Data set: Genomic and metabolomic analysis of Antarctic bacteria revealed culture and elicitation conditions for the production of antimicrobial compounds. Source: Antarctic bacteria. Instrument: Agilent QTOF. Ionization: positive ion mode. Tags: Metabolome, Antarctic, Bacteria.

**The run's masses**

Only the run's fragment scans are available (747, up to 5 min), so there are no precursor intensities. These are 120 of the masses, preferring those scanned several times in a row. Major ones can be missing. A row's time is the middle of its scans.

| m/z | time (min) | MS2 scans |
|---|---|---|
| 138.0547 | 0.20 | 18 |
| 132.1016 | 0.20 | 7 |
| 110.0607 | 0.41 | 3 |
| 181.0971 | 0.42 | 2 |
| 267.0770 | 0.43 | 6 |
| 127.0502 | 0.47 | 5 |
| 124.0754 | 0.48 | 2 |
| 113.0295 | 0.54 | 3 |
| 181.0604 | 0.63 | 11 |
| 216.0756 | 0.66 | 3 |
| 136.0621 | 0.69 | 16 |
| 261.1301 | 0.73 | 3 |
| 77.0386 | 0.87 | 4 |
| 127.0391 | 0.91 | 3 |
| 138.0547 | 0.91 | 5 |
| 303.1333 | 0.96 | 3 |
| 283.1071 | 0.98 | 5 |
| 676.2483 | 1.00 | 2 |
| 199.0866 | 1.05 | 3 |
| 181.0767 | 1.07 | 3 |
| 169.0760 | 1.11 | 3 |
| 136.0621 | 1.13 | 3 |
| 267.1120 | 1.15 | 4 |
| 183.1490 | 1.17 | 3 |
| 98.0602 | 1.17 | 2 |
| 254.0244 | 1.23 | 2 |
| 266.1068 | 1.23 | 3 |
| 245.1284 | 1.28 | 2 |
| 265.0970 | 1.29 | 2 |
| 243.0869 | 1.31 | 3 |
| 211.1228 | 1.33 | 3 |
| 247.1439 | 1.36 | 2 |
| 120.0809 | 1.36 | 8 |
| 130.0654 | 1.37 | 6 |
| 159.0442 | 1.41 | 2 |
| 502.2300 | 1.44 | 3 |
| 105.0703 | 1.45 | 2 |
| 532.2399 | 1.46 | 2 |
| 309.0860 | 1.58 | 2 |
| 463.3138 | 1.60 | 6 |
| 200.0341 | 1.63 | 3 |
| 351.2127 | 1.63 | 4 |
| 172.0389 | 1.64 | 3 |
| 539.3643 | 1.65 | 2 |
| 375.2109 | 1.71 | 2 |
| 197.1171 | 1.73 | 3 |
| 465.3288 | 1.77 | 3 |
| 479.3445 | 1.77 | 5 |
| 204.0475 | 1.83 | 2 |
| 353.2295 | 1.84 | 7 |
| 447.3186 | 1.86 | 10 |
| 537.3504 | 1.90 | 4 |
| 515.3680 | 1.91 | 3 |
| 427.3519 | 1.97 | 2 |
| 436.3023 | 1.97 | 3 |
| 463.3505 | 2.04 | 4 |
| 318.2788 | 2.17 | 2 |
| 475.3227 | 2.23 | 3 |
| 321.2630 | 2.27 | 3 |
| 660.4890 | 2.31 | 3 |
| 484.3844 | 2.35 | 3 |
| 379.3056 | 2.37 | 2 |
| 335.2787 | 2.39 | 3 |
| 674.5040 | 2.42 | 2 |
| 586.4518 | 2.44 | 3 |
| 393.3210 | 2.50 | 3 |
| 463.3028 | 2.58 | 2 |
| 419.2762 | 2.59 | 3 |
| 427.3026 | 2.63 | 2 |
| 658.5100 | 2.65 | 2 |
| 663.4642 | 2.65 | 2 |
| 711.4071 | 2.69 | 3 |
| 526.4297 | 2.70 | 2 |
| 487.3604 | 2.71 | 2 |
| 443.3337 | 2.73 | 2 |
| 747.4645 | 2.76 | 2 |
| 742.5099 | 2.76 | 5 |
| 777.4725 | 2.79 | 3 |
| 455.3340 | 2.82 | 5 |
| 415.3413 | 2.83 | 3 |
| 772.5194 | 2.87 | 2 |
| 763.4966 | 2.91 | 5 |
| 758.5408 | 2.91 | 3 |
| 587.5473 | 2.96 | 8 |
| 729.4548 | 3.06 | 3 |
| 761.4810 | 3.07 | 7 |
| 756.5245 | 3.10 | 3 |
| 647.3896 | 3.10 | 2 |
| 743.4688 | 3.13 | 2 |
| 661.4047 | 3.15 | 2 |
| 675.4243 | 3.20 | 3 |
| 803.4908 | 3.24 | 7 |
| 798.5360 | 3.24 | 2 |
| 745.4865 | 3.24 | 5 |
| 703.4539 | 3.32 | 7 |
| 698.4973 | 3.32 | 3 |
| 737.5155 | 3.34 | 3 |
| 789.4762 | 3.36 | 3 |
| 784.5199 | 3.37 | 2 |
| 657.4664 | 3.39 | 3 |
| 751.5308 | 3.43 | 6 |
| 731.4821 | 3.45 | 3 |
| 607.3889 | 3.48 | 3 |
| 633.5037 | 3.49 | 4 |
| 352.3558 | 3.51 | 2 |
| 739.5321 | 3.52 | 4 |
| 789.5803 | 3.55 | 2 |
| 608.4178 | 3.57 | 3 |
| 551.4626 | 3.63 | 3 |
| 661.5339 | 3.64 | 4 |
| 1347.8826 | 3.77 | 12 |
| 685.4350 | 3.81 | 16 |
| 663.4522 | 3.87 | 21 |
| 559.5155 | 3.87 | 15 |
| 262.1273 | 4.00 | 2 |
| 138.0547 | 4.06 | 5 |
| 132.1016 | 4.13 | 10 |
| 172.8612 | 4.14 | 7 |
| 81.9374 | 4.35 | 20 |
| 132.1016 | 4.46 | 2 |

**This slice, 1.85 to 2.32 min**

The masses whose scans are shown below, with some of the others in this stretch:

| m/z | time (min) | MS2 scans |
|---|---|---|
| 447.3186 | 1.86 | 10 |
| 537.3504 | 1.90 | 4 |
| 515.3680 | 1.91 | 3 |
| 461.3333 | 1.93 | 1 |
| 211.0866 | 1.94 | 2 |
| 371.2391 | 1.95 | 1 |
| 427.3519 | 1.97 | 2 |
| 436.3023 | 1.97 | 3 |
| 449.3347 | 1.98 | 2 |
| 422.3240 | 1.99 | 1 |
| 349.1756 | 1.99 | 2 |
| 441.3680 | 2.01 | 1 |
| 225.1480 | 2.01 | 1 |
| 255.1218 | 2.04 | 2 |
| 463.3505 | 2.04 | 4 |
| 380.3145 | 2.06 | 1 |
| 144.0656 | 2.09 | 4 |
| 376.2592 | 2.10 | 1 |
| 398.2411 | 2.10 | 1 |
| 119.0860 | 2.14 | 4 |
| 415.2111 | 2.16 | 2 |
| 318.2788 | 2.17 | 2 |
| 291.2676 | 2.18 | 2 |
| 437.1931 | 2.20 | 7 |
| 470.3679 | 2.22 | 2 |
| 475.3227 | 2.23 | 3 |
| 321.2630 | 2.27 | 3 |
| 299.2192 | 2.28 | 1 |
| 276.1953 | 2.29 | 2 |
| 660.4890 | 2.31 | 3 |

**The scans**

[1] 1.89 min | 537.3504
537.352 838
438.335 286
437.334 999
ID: Formula candidates: C29H49N2O7+ 0.09. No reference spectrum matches.

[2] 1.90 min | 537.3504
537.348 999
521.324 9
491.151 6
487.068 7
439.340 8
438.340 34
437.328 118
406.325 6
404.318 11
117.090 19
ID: Formula candidates: C29H49N2O7+ 0.09. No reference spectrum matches.

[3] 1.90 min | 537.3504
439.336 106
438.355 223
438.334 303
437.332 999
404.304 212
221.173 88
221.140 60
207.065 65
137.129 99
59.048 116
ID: By mass alone: 59.048 C3H7O+. Formula candidates: C29H49N2O7+ 0.10. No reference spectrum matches.

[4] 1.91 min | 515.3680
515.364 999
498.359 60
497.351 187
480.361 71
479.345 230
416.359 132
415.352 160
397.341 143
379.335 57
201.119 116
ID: Precursor loses 2 H2O to 479.345. No confident formula. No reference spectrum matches.

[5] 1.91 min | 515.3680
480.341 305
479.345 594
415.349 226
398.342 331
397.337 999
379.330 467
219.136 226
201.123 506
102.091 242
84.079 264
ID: Precursor loses 2 H2O to 479.345. By mass alone: 84.079 C5H10N+. No confident formula. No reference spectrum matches.

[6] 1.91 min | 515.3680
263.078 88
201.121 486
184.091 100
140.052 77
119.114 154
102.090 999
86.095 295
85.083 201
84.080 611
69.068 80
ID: By mass alone: 86.095 C5H12N+, 84.080 C5H10N+, 69.068 C5H9+. No confident formula. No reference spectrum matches.

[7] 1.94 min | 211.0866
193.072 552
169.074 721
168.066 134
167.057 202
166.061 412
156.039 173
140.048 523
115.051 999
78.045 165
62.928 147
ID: The ion is C13H11N2O+. This scan alone may not settle the call. Some main peaks are unassigned, so the spectrum may be mixed.

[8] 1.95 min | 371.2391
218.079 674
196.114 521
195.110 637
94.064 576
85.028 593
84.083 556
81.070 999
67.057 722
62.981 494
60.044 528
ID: By mass alone: 60.044 C2H6NO+. No confident formula. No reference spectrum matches.

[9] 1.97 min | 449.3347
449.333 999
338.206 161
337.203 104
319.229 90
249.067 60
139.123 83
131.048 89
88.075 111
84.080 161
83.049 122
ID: By mass alone: 139.123 C8H15N2+, 88.075 C4H10NO+, 84.080 C5H10N+. No confident formula. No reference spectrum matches.

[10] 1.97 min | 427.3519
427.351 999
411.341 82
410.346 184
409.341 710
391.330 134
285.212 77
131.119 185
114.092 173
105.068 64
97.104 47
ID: Tentative composition C24H47N2O4+. Confidence 0.57.
Peaks: 427.351 = precursor | 409.341 = C24H45N2O3+ | 391.330 = C24H43N2O2+ | 131.119 = C6H15N2O+ | 114.092 = C6H12NO+ | 105.068 = C8H9+

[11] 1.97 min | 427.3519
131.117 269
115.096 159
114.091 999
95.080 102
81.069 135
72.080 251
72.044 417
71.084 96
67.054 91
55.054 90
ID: Tentative composition C24H47N2O4+. Confidence 0.58.
Peaks: 131.117 = C6H15N2O+ | 114.091 = C6H12NO+ | 81.069 = C6H9+ | 72.080 = C4H10N+ | 72.044 = C3H6NO+ | 71.084 = C5H11+ | 67.054 = C5H7+ | 55.054 = C4H7+
Ranked candidates for C24H46N2O4 [M+H]+: CC(=O)NCCCCNC(=O)CCCCCCCCCCCCCCCCC(=O)O (in silico) (0.11) | not listed (0.89)

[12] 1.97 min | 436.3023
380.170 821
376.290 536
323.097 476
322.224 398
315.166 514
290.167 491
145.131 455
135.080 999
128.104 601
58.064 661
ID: By mass alone: 58.064 C3H8N+. No confident formula. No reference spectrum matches.

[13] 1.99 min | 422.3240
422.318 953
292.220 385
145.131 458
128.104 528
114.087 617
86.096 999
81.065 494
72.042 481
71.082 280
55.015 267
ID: By mass alone: 86.096 C5H12N+. No confident formula. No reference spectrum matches.

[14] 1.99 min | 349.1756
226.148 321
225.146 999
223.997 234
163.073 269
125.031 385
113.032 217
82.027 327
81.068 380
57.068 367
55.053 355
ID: By mass alone: 57.068 C4H9+, 55.053 C4H7+. No confident formula. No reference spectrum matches.

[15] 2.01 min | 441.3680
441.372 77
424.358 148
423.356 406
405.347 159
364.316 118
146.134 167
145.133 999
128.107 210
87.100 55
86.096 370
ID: C25H49N2O4+; most likely C25H48N2O4 as [M+H]+. No structure assigned. Confidence 0.75.
Peaks: 441.372 = precursor | 423.356 = C25H47N2O3+ | 405.347 = C25H45N2O2+ | 364.316 = C23H42NO2+ | 145.133 = C7H17N2O+ | 128.107 = C7H14NO+ | 86.096 = C5H12N+
Ranked candidates for C25H48N2O4 [M+H]+: CC(=O)NCCCCCNC(=O)CCCCCCCCCCCCCCCCC(=O)O (in silico) (0.21) | not listed (0.79)

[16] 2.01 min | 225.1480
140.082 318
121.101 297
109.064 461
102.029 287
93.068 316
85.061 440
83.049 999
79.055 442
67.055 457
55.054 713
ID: C13H21O3+; most likely C13H20O3 as [M+H]+. No structure assigned. Confidence 0.92.
Peaks: 121.101 = C9H13+ | 109.064 = C7H9O+ | 93.068 = C7H9+ | 83.049 = C5H7O+ | 79.055 = C6H7+ | 67.055 = C5H7+ | 55.054 = C4H7+

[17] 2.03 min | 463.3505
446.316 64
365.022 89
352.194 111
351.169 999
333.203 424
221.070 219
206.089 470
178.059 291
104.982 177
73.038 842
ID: Appears at about the same time as scan 15, and together they fit one molecule, C25H48N2O4, as [M+H]+ there and [M+Na]+ here. The ion is then C25H48N2NaO4+.
Peaks: 333.203 = C18H30NaO4+ | 73.038 = C2H5N2O+

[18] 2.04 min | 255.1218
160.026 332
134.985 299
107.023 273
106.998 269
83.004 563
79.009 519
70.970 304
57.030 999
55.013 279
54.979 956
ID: Tentative composition C13H19O5+. This scan alone may not settle the call. Some main peaks are unassigned, so the spectrum may be mixed.

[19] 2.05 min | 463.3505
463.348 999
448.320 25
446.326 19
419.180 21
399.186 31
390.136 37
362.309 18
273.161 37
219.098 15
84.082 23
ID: Comes out with scan 15, and together they fit one molecule, C25H48N2O4, as [M+H]+ there and [M+Na]+ here. So this ion is probably C25H48N2NaO4+.

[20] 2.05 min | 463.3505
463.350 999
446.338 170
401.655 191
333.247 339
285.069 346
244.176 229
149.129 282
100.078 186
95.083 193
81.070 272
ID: Appears at about the same time as scan 15, and together they fit one molecule, C25H48N2O4, as [M+H]+ there and [M+Na]+ here. So this ion is probably C25H48N2NaO4+.
Peaks: 463.350 = precursor | 333.247 = C18H34N2NaO2+ | 81.070 = C6H9+

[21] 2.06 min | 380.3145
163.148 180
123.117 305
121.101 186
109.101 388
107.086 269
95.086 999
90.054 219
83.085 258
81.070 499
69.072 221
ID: C23H42NO3+; most likely C23H41NO3 as [M+H]+. No structure assigned. Confidence 0.92.
Peaks: 163.148 = C12H19+ | 123.117 = C9H15+ | 121.101 = C9H13+ | 109.101 = C8H13+ | 107.086 = C8H11+ | 95.086 = C7H11+ | 90.054 = C3H8NO2+ | 83.085 = C6H11+ | 81.070 = C6H9+

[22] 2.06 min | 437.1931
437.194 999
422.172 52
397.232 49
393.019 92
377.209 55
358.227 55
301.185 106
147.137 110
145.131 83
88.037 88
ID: Tentative composition C24H30NaO6+. This ion alone may not settle the call.

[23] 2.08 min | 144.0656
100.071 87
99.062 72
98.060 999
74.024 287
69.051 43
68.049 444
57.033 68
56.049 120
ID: C6H10NO3+; most likely C6H9NO3 as [M+H]+. No structure assigned. Confidence 0.83.
Peaks: 98.060 = C5H8NO+ | 74.024 = C2H4NO2+ | 68.049 = C4H6N+ | 57.033 = C3H5O+ | 56.049 = C3H6N+
Ranked candidates for C6H9NO3 [M+H]+: CC1=NC(C(=O)O)CCO1 (in silico) (0.16) | O=C1CCCC(C(=O)O)N1 (0.08) | 5-methoxy-3,4-dihydro-2H-pyrrole-2-carboxylic acid, COC1=NC(C(=O)O)CC1 (0.05) | not listed (0.71)

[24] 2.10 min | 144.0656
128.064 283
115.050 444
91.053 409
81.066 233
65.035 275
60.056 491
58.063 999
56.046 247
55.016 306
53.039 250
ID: Tentative composition C6H10NO3+. Some main peaks are unassigned, so the spectrum may be mixed.

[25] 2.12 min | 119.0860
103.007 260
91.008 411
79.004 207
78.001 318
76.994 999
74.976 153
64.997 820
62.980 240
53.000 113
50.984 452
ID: The ion is C9H11+. This scan alone may not settle the call. Some main peaks are unassigned, so the spectrum may be mixed.

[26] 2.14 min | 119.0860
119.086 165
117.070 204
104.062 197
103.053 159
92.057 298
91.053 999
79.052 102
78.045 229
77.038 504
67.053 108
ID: The ion is C9H11+. Confidence 1.00. Likely class: Benzene and substituted derivatives.
Peaks: 119.086 = precursor | 103.053 = C8H7+ | 91.053 = C7H7+ | 77.038 = C6H5+ | 67.053 = C5H7+

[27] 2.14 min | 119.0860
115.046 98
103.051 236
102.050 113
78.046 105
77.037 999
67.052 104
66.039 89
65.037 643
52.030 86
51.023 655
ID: The ion is C9H11+. Confidence 0.99.
Peaks: 77.037 = C6H5+ | 65.037 = C5H5+ | 51.023 = C4H3+

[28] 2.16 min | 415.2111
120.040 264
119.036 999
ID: Tentative composition C24H31O6+. This scan alone may not settle the call. Some main peaks are unassigned, so the spectrum may be mixed.

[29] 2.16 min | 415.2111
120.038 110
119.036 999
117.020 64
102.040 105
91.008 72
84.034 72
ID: Tentative composition C24H31O6+. This scan alone may not settle the call. Some main peaks are unassigned, so the spectrum may be mixed.

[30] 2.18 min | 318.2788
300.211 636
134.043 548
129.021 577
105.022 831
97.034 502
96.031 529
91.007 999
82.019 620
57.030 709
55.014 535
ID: The ion is C21H36NO+. This scan alone may not settle the call. Some main peaks are unassigned, so the spectrum may be mixed.

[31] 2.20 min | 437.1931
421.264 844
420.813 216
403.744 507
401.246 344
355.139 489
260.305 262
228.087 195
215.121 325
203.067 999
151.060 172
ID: Tentative composition C24H30NaO6+. This ion alone may not settle the call.

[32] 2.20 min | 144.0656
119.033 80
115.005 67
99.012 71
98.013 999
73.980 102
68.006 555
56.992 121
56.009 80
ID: The ion is C6H10NO3+. This scan alone may not settle the call. Some main peaks are unassigned, so the spectrum may be mixed.

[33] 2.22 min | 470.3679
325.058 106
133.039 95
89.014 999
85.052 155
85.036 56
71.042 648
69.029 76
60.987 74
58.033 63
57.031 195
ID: Tentative composition C23H52NO8+. This scan alone may not settle the call. Some main peaks are unassigned, so the spectrum may be mixed.

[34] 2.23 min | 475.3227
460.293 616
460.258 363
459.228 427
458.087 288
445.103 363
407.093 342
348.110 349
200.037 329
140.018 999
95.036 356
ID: Tentative composition C23H48NaO8+. This ion alone may not settle the call.

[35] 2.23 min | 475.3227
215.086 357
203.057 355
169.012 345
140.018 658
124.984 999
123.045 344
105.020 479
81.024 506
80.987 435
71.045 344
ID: The ion is C23H48NaO8+. This ion alone may not settle the call.

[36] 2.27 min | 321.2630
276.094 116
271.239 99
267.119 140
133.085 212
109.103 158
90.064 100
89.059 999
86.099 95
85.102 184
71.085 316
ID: C17H37O5+; most likely C17H36O5 as [M+H]+. No structure assigned. Confidence 0.90.
Peaks: 85.102 = C6H13+ | 71.085 = C5H11+
Ranked candidates for C17H36O5 [M+H]+: 2-[2-[2-(2-nonoxyethoxy)ethoxy]ethoxy]ethanol, CCCCCCCCCOCCOCCOCCOCCO (0.38) | 2-[2-[2-[2-(2-methyloctoxy)ethoxy]ethoxy]ethoxy]ethanol, CCCCCCC(C)COCCOCCOCCOCCO (0.05) | 2-[2-[2-[2-(6-methyloctoxy)ethoxy]ethoxy]ethoxy]ethanol, CCC(C)CCCCCOCCOCCOCCOCCO (0.04) | 2-[2-[2-[2-(7-methyloctoxy)ethoxy]ethoxy]ethoxy]ethanol, CC(C)CCCCCCOCCOCCOCCOCCO (0.04) | 2-[2-[2-(2-nonan-2-yloxyethoxy)ethoxy]ethoxy]ethanol, CCCCCCCC(C)OCCOCCOCCOCCO (0.03) | not listed (0.46)

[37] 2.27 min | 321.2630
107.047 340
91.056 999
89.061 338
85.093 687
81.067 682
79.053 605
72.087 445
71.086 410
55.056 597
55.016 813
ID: C17H37O5+; most likely C17H36O5 as [M+H]+. No structure assigned. This scan alone may not settle the call. Confidence 0.82.
Peaks: 107.047 = C7H7O+ | 91.056 = C7H7+ | 79.053 = C6H7+ | 71.086 = C5H11+ | 55.016 = C3H3O+
Ranked candidates for C17H36O5 [M+H]+: 2-[2-[2-(2-nonoxyethoxy)ethoxy]ethoxy]ethanol, CCCCCCCCCOCCOCCOCCOCCO (0.37) | 2-[2-[2-[2-(2-methyloctoxy)ethoxy]ethoxy]ethoxy]ethanol, CCCCCCC(C)COCCOCCOCCOCCO (0.04) | 2-[2-[2-[2-(6-methyloctoxy)ethoxy]ethoxy]ethoxy]ethanol, CCC(C)CCCCCOCCOCCOCCOCCO (0.03) | 2-[2-[2-[2-(4-methyloctoxy)ethoxy]ethoxy]ethoxy]ethanol, CCCCC(C)CCCOCCOCCOCCOCCO (0.03) | 2-[2-[2-[2-(7-methyloctoxy)ethoxy]ethoxy]ethoxy]ethanol, CC(C)CCCCCCOCCOCCOCCOCCO (0.03) | not listed (0.50)

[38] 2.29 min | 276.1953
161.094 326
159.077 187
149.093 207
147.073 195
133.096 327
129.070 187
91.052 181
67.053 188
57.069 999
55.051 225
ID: Tentative composition C17H26NO2+. Some main peaks are unassigned, so the spectrum may be mixed.

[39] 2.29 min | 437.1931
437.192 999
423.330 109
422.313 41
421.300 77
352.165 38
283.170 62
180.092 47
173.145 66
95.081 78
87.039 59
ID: Tentative composition C24H30NaO6+. This ion alone may not settle the call.

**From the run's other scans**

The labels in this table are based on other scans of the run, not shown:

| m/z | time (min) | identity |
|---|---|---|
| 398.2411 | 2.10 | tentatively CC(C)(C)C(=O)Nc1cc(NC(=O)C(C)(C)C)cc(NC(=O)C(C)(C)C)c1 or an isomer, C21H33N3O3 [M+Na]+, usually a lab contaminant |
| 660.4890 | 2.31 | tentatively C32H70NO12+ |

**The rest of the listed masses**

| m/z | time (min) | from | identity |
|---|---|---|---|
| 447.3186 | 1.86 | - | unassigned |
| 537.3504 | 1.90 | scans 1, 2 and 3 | unassigned |
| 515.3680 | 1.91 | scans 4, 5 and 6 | unassigned |
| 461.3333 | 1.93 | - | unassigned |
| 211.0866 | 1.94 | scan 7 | probably C13H11N2O+ (the spectrum may be mixed) |
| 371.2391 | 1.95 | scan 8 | unassigned |
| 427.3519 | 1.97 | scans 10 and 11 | tentatively C24H47N2O4+ |
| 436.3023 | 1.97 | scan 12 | unassigned |
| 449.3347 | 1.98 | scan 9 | unassigned |
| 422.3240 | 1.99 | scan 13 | unassigned |
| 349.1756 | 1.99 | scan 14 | unassigned |
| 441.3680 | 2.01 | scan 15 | probably C25H48N2O4 [M+H]+ |
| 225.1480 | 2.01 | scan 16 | probably C13H20O3 [M+H]+ |
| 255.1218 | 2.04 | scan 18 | tentatively C13H19O5+ (the spectrum may be mixed) |
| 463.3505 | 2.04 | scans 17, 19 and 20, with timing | probably [M+Na]+ of the molecule that gives 441.3680 (C25H48N2O4) |
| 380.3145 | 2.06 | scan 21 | probably C23H41NO3 [M+H]+ |
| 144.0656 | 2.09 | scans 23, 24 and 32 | probably C6H9NO3 [M+H]+ |
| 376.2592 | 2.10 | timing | probably [M+H]+ of the molecule that gives 398.2411 (C21H33N3O3), usually a lab contaminant |
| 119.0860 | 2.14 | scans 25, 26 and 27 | probably C9H11+ (the spectrum may be mixed) |
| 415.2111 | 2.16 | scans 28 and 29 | tentatively C24H31O6+ (the spectrum may be mixed) |
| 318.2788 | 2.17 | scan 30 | probably C21H36NO+ (the spectrum may be mixed) |
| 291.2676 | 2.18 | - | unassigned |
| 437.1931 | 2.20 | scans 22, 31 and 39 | tentatively C24H30NaO6+ |
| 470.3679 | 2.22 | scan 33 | tentatively C23H52NO8+ (the spectrum may be mixed) |
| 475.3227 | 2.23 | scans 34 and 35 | tentatively C23H48NaO8+ |
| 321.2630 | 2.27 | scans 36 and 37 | probably C17H36O5 [M+H]+ |
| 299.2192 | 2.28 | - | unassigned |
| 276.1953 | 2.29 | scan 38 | tentatively C17H26NO2+ (the spectrum may be mixed) |

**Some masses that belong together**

- At 2.01 min, 2 masses probably come from one molecule, C25H48N2O4: 441.3680 [M+H]+ and 463.3505 [M+Na]+.
- At 2.10 min, 2 masses probably come from one molecule, tentatively CC(C)(C)C(=O)Nc1cc(NC(=O)C(C)(C)C)cc(NC(=O)C(C)(C)C)c1 or an isomer (C21H33N3O3), usually a lab contaminant: 398.2411 [M+Na]+ and 376.2592 [M+H]+.